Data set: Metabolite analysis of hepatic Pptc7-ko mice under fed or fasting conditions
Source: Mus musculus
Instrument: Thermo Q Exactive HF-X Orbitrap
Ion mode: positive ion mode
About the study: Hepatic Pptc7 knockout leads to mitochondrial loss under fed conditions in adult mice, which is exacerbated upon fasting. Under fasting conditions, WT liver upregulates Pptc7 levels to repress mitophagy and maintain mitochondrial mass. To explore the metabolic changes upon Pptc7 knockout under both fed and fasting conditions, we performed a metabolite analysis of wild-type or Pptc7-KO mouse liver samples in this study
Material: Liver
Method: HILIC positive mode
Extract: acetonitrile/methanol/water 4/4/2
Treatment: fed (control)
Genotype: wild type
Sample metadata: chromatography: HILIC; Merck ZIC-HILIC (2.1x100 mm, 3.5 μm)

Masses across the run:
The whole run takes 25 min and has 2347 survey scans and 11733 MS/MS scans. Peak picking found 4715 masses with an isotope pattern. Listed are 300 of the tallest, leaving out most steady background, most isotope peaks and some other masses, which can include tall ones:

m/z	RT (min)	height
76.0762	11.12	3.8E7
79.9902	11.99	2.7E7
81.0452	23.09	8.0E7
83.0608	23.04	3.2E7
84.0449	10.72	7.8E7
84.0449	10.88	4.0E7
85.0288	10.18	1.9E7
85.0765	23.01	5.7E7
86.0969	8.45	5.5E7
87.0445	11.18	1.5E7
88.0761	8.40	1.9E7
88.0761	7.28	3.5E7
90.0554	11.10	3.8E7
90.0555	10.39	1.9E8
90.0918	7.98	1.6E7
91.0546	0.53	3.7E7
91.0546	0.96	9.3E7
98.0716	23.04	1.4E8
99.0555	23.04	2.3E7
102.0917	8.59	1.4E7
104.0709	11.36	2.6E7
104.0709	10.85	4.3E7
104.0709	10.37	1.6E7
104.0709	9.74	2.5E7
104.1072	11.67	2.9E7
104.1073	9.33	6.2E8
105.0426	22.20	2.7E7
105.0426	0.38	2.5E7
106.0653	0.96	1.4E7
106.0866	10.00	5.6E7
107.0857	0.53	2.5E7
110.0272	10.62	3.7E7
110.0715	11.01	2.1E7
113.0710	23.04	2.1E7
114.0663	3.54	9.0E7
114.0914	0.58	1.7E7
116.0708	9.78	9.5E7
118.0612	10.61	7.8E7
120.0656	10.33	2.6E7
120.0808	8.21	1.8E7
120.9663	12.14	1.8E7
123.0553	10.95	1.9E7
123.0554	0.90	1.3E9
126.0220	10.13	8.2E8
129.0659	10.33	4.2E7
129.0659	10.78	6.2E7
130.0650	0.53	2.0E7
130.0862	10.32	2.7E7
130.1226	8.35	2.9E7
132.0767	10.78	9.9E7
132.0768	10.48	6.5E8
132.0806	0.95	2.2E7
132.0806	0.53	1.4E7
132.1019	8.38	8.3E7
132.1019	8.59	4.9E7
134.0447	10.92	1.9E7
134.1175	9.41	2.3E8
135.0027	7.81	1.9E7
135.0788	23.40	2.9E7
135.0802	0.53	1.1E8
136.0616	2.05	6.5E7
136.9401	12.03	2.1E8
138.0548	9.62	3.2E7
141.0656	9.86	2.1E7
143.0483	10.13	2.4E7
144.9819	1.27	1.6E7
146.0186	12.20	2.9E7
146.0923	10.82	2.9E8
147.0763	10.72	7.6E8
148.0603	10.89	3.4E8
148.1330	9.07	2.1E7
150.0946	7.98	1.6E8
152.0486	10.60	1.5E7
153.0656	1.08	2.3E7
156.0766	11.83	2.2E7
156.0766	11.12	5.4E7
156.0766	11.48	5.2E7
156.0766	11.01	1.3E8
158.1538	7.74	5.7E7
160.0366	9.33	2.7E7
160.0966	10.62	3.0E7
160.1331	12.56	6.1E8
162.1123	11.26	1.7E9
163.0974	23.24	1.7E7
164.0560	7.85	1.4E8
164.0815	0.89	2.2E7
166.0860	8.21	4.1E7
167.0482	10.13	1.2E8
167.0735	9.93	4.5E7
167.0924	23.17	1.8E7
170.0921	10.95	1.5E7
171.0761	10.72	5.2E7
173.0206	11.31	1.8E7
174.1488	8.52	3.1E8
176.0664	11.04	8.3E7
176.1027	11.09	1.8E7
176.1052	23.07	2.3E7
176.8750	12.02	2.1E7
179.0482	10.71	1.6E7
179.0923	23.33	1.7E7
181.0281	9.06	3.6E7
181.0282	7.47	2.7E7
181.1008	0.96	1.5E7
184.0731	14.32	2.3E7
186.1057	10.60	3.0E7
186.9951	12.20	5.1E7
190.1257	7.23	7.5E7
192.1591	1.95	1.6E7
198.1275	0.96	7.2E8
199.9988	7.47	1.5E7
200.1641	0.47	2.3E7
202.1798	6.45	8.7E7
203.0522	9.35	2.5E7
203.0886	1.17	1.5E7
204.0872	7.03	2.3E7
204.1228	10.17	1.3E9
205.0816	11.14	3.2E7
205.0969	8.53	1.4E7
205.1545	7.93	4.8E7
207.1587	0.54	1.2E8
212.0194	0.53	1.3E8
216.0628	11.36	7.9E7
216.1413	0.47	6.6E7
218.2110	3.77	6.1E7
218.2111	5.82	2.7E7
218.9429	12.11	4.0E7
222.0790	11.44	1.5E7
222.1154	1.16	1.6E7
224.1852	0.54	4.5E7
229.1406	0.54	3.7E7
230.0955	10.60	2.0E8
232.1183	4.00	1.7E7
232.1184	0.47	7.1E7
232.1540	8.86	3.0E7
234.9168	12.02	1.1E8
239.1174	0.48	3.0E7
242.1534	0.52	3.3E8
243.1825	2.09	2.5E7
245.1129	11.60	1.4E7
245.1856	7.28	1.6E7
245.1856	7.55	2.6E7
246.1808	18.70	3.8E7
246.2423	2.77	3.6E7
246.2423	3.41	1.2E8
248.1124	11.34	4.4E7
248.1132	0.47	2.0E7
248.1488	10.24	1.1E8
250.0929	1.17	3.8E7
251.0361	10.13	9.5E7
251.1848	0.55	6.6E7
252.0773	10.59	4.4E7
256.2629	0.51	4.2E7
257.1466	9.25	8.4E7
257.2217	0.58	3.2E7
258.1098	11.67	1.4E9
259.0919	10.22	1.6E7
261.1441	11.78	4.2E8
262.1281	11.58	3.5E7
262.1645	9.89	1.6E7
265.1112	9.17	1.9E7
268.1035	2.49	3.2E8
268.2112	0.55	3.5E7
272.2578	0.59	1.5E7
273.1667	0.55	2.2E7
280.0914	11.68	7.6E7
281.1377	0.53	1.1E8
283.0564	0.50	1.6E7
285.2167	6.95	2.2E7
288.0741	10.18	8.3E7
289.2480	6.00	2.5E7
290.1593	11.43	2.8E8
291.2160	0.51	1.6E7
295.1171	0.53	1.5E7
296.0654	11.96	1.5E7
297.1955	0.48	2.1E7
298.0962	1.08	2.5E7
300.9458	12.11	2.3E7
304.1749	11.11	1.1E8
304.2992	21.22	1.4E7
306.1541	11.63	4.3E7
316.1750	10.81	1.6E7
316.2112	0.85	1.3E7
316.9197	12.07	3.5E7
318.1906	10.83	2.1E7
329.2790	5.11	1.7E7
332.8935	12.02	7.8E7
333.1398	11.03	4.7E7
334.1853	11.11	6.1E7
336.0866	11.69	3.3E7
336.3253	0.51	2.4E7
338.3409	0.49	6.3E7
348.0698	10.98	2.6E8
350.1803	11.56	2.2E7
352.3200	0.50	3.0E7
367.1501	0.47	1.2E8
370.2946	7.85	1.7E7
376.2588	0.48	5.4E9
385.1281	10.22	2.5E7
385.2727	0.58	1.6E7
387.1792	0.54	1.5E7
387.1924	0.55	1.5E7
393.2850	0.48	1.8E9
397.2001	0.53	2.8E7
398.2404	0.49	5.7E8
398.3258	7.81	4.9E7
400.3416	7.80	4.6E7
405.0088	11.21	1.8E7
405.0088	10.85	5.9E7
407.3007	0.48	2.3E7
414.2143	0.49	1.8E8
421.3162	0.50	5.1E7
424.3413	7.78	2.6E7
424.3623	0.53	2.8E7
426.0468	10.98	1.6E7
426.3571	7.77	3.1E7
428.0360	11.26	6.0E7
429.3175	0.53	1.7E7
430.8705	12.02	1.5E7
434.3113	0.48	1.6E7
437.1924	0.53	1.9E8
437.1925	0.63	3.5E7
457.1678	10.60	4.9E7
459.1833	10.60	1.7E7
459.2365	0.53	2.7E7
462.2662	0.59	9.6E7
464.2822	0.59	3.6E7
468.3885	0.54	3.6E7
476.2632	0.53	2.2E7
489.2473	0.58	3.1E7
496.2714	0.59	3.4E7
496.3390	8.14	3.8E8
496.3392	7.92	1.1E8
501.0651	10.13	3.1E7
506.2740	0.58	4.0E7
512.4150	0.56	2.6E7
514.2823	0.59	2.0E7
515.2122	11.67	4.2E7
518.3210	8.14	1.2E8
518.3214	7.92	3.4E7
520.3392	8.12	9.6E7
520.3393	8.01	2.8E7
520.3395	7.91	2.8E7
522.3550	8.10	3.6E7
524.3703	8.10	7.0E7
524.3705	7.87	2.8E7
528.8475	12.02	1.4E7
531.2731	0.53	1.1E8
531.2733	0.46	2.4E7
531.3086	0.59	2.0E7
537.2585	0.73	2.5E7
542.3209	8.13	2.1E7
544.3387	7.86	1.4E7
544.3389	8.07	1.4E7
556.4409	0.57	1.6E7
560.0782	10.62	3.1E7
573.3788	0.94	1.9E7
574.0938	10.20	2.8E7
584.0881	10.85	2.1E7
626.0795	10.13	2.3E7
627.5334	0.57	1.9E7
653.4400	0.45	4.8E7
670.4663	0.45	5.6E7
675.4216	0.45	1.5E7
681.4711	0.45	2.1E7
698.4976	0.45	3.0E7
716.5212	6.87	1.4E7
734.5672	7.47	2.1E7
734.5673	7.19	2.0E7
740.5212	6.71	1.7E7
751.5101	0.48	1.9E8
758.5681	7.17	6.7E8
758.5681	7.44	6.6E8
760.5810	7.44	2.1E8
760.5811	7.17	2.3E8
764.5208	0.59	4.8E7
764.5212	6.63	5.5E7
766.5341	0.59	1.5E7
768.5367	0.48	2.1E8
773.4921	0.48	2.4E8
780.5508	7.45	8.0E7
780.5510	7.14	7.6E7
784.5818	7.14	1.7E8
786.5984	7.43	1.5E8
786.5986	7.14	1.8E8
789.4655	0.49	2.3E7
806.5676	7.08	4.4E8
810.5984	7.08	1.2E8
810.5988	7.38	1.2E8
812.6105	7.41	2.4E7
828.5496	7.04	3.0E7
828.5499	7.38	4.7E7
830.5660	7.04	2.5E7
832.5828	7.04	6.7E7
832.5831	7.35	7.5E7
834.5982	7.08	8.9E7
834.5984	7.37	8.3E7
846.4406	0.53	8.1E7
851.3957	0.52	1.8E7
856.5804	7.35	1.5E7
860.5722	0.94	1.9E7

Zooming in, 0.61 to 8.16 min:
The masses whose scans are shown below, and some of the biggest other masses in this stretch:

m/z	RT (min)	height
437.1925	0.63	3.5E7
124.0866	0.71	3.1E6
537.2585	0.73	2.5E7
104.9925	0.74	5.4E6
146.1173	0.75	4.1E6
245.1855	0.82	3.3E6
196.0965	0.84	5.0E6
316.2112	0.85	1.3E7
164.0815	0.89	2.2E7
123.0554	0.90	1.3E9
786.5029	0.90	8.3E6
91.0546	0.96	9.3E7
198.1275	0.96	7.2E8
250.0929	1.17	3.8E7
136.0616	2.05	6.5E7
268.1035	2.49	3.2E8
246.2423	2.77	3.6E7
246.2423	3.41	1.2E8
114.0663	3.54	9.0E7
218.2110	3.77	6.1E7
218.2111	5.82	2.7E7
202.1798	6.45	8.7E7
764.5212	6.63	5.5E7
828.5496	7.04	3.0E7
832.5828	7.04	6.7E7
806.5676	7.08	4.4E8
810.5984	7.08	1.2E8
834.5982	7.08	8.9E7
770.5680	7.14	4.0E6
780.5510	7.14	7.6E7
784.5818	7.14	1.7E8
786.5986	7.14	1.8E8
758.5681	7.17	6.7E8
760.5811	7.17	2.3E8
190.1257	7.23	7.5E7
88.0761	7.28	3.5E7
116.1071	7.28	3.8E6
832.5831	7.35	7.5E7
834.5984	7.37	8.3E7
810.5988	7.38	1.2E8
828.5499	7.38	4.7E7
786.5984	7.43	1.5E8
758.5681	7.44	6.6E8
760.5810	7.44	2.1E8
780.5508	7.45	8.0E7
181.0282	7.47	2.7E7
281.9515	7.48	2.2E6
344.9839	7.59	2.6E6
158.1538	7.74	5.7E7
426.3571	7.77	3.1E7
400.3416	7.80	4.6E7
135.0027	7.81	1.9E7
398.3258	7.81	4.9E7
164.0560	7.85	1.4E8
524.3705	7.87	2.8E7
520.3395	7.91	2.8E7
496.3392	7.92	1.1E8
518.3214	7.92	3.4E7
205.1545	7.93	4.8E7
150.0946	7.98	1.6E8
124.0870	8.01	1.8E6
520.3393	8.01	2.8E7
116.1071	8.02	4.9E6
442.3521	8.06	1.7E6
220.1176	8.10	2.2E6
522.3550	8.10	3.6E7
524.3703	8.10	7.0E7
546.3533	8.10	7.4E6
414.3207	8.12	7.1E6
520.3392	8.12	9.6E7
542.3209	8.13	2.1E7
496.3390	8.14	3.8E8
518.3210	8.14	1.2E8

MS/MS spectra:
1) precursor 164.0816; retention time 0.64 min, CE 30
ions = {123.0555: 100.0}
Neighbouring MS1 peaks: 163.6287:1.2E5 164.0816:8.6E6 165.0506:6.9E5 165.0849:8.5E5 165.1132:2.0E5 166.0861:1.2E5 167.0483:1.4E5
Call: The ion is C8H10N3O+. A better scan would help confirm this.

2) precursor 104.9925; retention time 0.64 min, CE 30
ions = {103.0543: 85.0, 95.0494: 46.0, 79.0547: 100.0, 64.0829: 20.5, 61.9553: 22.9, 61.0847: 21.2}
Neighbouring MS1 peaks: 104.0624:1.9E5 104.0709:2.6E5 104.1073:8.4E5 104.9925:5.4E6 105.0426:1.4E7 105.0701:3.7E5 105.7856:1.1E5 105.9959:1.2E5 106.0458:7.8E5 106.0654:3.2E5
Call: Formula: undetermined. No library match. The spectrum may be mixed.

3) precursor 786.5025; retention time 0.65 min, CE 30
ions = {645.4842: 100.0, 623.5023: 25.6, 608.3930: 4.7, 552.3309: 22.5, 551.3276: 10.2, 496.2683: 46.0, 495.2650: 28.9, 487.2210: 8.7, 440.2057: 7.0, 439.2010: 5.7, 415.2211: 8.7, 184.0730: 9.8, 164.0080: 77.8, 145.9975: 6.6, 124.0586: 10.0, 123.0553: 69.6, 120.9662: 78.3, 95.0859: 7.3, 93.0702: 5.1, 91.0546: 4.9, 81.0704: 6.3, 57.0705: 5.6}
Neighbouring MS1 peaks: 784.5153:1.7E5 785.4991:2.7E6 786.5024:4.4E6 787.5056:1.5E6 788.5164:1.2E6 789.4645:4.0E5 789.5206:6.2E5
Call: Neutral losses: C2H8NO4P to 645.4842. Best ion formula, uncertain: C43H74NNaO8P+.

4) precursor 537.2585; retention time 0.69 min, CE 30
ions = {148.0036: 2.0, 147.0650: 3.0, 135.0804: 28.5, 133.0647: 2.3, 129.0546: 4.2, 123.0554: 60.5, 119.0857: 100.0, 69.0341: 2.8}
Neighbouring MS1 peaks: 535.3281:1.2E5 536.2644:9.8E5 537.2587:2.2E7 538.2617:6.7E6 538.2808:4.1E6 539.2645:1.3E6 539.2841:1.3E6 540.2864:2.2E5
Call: Ranked ion formulas (unconfirmed): C30H37N2O7+, score 0.83. If C30H37N2O7+: assigned product ions: 135.0804 C9H11O+, 123.0554 C6H7N2O+, 119.0857 C9H11+. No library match.

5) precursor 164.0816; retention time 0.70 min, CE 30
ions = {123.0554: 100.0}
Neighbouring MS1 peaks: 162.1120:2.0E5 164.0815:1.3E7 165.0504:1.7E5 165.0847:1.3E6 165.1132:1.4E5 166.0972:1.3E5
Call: The ion is C8H10N3O+.

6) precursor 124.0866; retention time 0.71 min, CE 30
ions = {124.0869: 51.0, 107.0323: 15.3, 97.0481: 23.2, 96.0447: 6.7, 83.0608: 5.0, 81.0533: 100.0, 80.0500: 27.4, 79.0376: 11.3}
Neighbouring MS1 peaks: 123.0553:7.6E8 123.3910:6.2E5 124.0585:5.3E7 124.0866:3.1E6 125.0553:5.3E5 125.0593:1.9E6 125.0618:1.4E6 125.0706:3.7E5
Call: C6H10N3+; most likely C6H9N3 as [M+H]+. No structure assigned. The spectrum may be mixed.

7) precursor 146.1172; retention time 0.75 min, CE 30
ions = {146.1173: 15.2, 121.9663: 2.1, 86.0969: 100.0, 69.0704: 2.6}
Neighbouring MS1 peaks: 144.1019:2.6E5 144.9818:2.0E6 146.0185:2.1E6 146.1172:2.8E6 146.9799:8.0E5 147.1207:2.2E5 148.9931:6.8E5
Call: The ion is C7H16NO2+. Likely class: Carboxylic acids and derivatives.

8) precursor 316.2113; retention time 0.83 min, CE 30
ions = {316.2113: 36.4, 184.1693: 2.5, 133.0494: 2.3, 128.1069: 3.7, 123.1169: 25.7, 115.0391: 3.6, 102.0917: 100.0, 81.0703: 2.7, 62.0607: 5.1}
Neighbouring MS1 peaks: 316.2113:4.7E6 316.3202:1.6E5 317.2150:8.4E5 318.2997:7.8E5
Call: Fragment formulas: 123.1169 C9H15+, 102.0917 C5H12NO+, 62.0607 C2H8NO+. C16H30NO5+; most likely C16H29NO5 as [M+H]+. No structure assigned.
Chance of each structure for C16H29NO5 [M+H]+:
COC(=O)CCC(=O)OCCN1C(C)(C)CC(O)CC1(C)C: 0.11
CC1(C)CC(OC(=O)CCCC(=O)O)CC(C)(C)N1CCO (in silico): 0.03
COC(=O)CCC(=O)OC1CC(C)(C)N(CCO)C(C)(C)C1 (in silico): 0.03
not listed: 0.83

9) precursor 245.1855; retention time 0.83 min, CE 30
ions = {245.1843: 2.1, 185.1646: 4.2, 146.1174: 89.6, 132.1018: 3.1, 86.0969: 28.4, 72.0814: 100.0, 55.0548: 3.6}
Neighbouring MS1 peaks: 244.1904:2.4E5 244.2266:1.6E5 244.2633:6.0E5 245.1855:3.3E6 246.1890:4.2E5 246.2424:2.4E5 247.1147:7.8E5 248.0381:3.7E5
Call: Assigned product ions: 146.1174 C7H16NO2+, 86.0969 C5H12N+, 72.0814 C4H10N+. C12H25N2O3+; most likely C12H24N2O3 as [M+H]+. No structure assigned.

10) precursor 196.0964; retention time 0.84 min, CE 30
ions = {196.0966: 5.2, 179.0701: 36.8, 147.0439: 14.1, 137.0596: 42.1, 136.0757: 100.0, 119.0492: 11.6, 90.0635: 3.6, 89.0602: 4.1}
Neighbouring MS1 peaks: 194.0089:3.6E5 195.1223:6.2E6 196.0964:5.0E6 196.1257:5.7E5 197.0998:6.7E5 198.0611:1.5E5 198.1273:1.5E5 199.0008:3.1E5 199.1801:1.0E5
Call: Fragments: 179.0701 C10H11O3+, 137.0596 C8H9O2+, 136.0757 C8H10NO+. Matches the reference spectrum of Tyrosine methyl ester. Formula C10H13NO3, ion [M+H]+, structure COC(=O)C(N)Cc1ccc(O)cc1.

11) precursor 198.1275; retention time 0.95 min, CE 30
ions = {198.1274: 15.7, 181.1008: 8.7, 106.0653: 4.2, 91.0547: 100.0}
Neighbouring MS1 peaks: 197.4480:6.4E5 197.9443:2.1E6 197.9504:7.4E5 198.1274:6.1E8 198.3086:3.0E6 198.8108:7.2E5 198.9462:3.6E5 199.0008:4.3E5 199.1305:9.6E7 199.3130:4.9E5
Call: Assigned product ions: 181.1008 C14H13+, 106.0653 C7H8N+, 91.0547 C7H7+. The ion is C14H16N+.

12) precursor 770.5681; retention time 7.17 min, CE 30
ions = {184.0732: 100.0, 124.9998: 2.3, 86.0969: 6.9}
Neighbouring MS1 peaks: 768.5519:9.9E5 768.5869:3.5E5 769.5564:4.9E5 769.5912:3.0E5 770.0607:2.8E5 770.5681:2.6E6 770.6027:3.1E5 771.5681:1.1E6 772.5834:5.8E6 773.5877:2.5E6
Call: Fragment formulas: 184.0732 C5H15NO4P+, 86.0969 C5H12N+. Best ion formula, uncertain: C43H81NO8P+.

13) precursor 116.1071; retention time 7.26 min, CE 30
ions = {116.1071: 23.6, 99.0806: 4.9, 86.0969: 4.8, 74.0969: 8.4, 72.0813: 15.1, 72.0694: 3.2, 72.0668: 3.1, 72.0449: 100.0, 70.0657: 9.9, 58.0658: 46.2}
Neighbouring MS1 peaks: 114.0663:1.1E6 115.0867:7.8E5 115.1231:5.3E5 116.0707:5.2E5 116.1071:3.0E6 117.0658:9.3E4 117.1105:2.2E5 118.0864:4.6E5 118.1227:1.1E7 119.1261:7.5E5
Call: Fragments: 72.0813 C4H10N+, 72.0449 C3H6NO+, 58.0658 C3H8N+. The ion is C6H14NO+.

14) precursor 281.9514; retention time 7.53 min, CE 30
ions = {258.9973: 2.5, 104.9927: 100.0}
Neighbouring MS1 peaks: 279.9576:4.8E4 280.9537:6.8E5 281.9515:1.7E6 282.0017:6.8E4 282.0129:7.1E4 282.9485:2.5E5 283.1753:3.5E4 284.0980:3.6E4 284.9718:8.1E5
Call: Reads as salt cluster ion (C4H8NO6PNa2K+).

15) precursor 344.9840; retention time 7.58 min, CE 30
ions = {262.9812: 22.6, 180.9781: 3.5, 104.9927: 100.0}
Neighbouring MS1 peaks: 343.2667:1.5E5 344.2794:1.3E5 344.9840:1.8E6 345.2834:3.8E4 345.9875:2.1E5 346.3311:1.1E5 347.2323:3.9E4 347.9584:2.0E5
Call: Ranked ion formulas (unconfirmed): C7H7N4NaO9P+, score 0.14. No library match.

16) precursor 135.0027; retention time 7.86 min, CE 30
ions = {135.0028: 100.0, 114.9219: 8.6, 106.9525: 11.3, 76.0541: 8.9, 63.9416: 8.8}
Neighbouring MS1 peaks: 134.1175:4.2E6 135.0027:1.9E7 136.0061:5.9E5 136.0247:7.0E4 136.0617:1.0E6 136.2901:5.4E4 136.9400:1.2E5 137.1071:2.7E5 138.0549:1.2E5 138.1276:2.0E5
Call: Reads as inorganic or metal-containing ion.

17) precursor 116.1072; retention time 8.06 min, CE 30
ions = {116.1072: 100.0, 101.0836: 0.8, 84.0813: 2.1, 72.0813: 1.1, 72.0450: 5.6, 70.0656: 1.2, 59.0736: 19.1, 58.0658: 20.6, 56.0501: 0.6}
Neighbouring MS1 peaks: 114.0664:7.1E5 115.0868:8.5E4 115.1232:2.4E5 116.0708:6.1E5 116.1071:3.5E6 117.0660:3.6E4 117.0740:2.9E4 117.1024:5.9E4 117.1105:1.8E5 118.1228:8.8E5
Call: Assigned ions: 72.0450 C3H6NO+, 58.0658 C3H8N+. The ion is C6H14NO+.
Chance of each structure for C6H14NO [M]+:
Acetonyltrimethylammonium, CC(=O)C[N+](C)(C)C: 0.36
2-methoxyethenyl(trimethyl)azanium, COC=C[N+](C)(C)C: 0.04
trimethyl(prop-2-enoxy)azanium, C=CCO[N+](C)(C)C: 0.03
not listed: 0.57

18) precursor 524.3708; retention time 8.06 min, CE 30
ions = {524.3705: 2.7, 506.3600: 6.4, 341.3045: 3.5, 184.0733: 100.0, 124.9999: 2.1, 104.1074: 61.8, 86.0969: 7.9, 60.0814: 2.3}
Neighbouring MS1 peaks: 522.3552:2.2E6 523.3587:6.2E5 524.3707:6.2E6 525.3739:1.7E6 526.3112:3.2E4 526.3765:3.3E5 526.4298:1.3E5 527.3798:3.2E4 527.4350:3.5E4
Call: Fragment formulas: 506.3600 C26H53NO6P+, 184.0733 C5H15NO4P+, 104.1074 C5H14NO+, 86.0969 C5H12N+. lysophosphatidylcholine; LPC 18:0; C26H54NO7P; [M+H]+.

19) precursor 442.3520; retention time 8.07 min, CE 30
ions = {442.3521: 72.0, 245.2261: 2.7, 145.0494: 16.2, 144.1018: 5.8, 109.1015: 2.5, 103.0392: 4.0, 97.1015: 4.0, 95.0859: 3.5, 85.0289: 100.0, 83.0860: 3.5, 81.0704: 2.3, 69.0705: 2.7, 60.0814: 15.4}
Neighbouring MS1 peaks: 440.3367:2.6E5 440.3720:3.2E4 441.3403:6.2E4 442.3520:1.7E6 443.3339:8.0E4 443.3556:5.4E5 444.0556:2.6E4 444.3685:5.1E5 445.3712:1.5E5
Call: Fragments: 145.0494 C6H9O4+, 85.0289 C4H5O2+. Lipid: CAR 18:1;O (C25H47NO5, [M+H]+).

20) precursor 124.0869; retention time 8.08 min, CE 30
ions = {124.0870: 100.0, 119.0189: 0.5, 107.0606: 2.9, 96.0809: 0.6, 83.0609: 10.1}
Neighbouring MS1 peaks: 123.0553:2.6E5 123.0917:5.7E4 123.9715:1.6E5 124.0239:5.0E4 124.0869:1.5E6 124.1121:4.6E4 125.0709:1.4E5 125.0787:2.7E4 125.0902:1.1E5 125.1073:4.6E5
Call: Fragments: 107.0606 C6H7N2+, 83.0609 C4H7N2+. The ion is C6H10N3+.

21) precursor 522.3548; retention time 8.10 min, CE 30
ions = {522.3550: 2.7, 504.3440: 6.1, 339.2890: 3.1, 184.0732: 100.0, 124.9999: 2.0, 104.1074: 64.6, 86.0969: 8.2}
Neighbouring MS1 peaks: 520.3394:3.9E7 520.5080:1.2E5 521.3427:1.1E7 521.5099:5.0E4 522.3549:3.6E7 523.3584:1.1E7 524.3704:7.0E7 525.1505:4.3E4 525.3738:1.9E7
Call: [M+H]+ of LPC 18:1, C26H52NO7P (rule-based lipid annotation).

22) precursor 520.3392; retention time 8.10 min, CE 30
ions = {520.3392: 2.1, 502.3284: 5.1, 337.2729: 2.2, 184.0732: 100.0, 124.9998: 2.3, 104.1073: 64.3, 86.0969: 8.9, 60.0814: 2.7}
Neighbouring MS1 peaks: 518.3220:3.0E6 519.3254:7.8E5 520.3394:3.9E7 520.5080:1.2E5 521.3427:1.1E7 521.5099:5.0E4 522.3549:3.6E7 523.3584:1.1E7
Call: Assigned ions: 184.0732 C5H15NO4P+, 104.1073 C5H14NO+. Level 3: LPC 18:2 | C26H50NO7P | [M+H]+.

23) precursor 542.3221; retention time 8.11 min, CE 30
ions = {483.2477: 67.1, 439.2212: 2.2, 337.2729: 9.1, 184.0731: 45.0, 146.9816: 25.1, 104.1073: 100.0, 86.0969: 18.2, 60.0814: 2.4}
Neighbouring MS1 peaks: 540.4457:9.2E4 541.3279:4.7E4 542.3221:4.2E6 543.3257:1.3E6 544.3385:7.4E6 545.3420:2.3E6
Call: Elutes with scan 22, and together they fit one molecule, C26H50NO7P, as [M+H]+ there and [M+Na]+ here. So this ion is probably C26H50NNaO7P+.

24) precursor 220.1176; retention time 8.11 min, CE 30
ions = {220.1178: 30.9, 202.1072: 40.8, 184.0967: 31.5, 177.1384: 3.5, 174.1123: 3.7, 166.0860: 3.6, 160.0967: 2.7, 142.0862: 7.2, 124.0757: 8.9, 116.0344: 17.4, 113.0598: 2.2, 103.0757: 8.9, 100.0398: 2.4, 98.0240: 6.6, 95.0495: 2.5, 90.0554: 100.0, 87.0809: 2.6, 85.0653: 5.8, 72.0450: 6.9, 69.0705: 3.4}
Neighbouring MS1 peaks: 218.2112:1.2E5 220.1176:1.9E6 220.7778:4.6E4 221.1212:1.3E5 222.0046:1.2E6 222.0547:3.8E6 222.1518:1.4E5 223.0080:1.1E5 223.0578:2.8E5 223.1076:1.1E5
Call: The precursor loses H2O (water) to 202.1072, H4O2 (two waters) to 184.0967. [M+H]+ of pantothenic acid (C9H17NO5); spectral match. O=C(O)CCNC(=O)C(O)C(C)(C)CO

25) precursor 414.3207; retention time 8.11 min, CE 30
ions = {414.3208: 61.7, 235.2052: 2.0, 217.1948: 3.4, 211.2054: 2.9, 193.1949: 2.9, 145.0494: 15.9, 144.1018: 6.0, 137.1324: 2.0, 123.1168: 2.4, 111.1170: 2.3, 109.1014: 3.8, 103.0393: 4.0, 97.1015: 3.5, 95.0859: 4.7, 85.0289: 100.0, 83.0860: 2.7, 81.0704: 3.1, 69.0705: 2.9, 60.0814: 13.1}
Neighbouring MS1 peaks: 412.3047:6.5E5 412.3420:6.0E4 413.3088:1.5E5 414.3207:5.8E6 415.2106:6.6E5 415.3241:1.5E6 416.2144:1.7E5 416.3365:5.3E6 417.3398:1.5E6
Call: Fragment formulas: 145.0494 C6H9O4+, 85.0289 C4H5O2+, 60.0814 C3H10N+. Fragments are those of a acylcarnitine. Mass fits CAR 16:1;O, C23H43NO5, as [M+H]+.

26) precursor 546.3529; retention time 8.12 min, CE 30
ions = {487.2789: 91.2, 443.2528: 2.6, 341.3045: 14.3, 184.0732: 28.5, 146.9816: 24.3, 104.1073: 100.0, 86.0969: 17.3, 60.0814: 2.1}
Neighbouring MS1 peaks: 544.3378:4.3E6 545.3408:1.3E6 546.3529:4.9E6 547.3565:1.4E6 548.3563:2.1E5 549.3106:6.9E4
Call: Elutes with scan 18, and the two masses fit one molecule, C26H54NO7P, as [M+H]+ there and [M+Na]+ here. Neutral losses: C3H9N (trimethylamine) to 487.2789. Characteristic ions: 104.1073 choline. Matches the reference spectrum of LPC 18:0: C26H54NO7P, ion [M+Na]+.

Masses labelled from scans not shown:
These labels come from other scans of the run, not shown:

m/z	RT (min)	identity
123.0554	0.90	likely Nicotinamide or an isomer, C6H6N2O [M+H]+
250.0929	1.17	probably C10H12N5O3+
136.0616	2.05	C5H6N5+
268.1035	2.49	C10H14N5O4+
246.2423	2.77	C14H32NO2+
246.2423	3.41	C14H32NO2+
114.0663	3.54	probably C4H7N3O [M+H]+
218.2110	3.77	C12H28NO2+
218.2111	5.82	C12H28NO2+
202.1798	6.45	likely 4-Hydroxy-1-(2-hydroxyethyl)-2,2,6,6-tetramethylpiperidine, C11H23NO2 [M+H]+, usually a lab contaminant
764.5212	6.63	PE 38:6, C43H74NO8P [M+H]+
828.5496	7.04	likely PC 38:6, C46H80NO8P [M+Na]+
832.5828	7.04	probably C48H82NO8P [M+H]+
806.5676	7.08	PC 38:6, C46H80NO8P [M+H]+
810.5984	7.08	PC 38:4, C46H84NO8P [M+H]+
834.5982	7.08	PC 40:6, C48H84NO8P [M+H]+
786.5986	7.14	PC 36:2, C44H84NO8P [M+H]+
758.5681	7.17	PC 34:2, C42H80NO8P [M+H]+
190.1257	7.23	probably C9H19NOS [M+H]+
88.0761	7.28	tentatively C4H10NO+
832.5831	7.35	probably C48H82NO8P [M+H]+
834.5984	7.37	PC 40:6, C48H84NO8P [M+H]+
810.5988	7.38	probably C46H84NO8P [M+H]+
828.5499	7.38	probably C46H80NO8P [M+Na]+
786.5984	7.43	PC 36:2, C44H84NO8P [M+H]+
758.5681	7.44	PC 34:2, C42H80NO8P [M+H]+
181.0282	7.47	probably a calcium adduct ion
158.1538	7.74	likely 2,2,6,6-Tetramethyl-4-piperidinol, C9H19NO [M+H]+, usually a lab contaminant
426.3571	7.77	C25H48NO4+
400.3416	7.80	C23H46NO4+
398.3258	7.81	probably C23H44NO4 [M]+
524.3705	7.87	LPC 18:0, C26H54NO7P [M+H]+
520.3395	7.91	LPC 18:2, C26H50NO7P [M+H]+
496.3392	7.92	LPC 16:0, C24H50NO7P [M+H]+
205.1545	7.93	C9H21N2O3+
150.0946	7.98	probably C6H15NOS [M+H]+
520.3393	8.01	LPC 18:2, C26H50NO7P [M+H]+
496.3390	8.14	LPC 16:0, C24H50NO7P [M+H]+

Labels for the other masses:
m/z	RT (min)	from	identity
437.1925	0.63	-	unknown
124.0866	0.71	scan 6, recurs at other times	probably C6H9N3 [M+H]+ (the spectrum may be mixed) (perhaps background, or a peak's tail)
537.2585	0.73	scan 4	unknown
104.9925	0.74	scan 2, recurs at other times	unknown (perhaps background, or a peak's tail)
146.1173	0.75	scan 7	C7H16NO2+
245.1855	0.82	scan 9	probably C12H24N2O3 [M+H]+
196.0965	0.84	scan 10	putatively Tyrosine methyl ester, C10H13NO3 [M+H]+
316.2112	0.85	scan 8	probably C16H29NO5 [M+H]+
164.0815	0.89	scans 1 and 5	probably C8H10N3O+
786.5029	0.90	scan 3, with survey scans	probably an isotope peak of 785.4999, and not the ion that its scan alone suggests
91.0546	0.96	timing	probably an in-source fragment of the molecule that gives 198.1275 (C14H16N+)
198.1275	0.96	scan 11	C14H16N+
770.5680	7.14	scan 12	tentatively C43H81NO8P+
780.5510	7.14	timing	probably [M+Na]+ of the molecule that gives 758.5681 (PC 34:2)
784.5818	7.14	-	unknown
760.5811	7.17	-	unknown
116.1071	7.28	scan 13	C6H14NO+
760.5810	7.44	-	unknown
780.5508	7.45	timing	probably [M+Na]+ of the molecule that gives 758.5681 (PC 34:2)
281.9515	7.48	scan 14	probably a salt cluster ion
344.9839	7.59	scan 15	unknown
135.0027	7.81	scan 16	probably an inorganic or metal-containing ion
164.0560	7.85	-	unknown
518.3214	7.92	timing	probably [M+Na]+ of the molecule that gives 496.3392 (LPC 16:0)
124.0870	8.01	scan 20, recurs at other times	C6H10N3+ (perhaps background, or a peak's tail)
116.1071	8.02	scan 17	C6H14NO+
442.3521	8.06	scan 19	CAR 18:1;O, C25H47NO5 [M+H]+
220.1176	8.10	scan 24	putatively pantothenic acid, C9H17NO5 [M+H]+
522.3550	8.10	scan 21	LPC 18:1, C26H52NO7P [M+H]+
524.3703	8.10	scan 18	LPC 18:0, C26H54NO7P [M+H]+
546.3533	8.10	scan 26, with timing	probably [M+Na]+ of the molecule that gives 524.3703 (LPC 18:0)
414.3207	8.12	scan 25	CAR 16:1;O, C23H43NO5 [M+H]+
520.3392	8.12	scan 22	LPC 18:2, C26H50NO7P [M+H]+
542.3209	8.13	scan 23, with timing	probably [M+Na]+ of the molecule that gives 520.3392 (LPC 18:2)
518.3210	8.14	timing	probably [M+Na]+ of the molecule that gives 496.3390 (LPC 16:0)

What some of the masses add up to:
- At 7.17 min, 2 masses probably come from one molecule, PC 34:2 (C42H80NO8P): 758.5681 [M+H]+ and 780.5510 [M+Na]+.
- At 7.44 min, 2 masses probably come from one molecule, PC 34:2 (C42H80NO8P): 758.5681 [M+H]+ and 780.5508 [M+Na]+.
- At 7.92 min, 2 masses probably come from one molecule, LPC 16:0 (C24H50NO7P): 496.3392 [M+H]+ and 518.3214 [M+Na]+.
- At 8.10 min, 2 masses probably come from one molecule, LPC 18:0 (C26H54NO7P): 524.3703 [M+H]+ and 546.3533 [M+Na]+.
- At 8.12 min, 2 masses probably come from one molecule, LPC 18:2 (C26H50NO7P): 520.3392 [M+H]+ and 542.3209 [M+Na]+.
- At 8.14 min, 2 masses probably come from one molecule, LPC 16:0 (C24H50NO7P): 496.3390 [M+H]+ and 518.3210 [M+Na]+.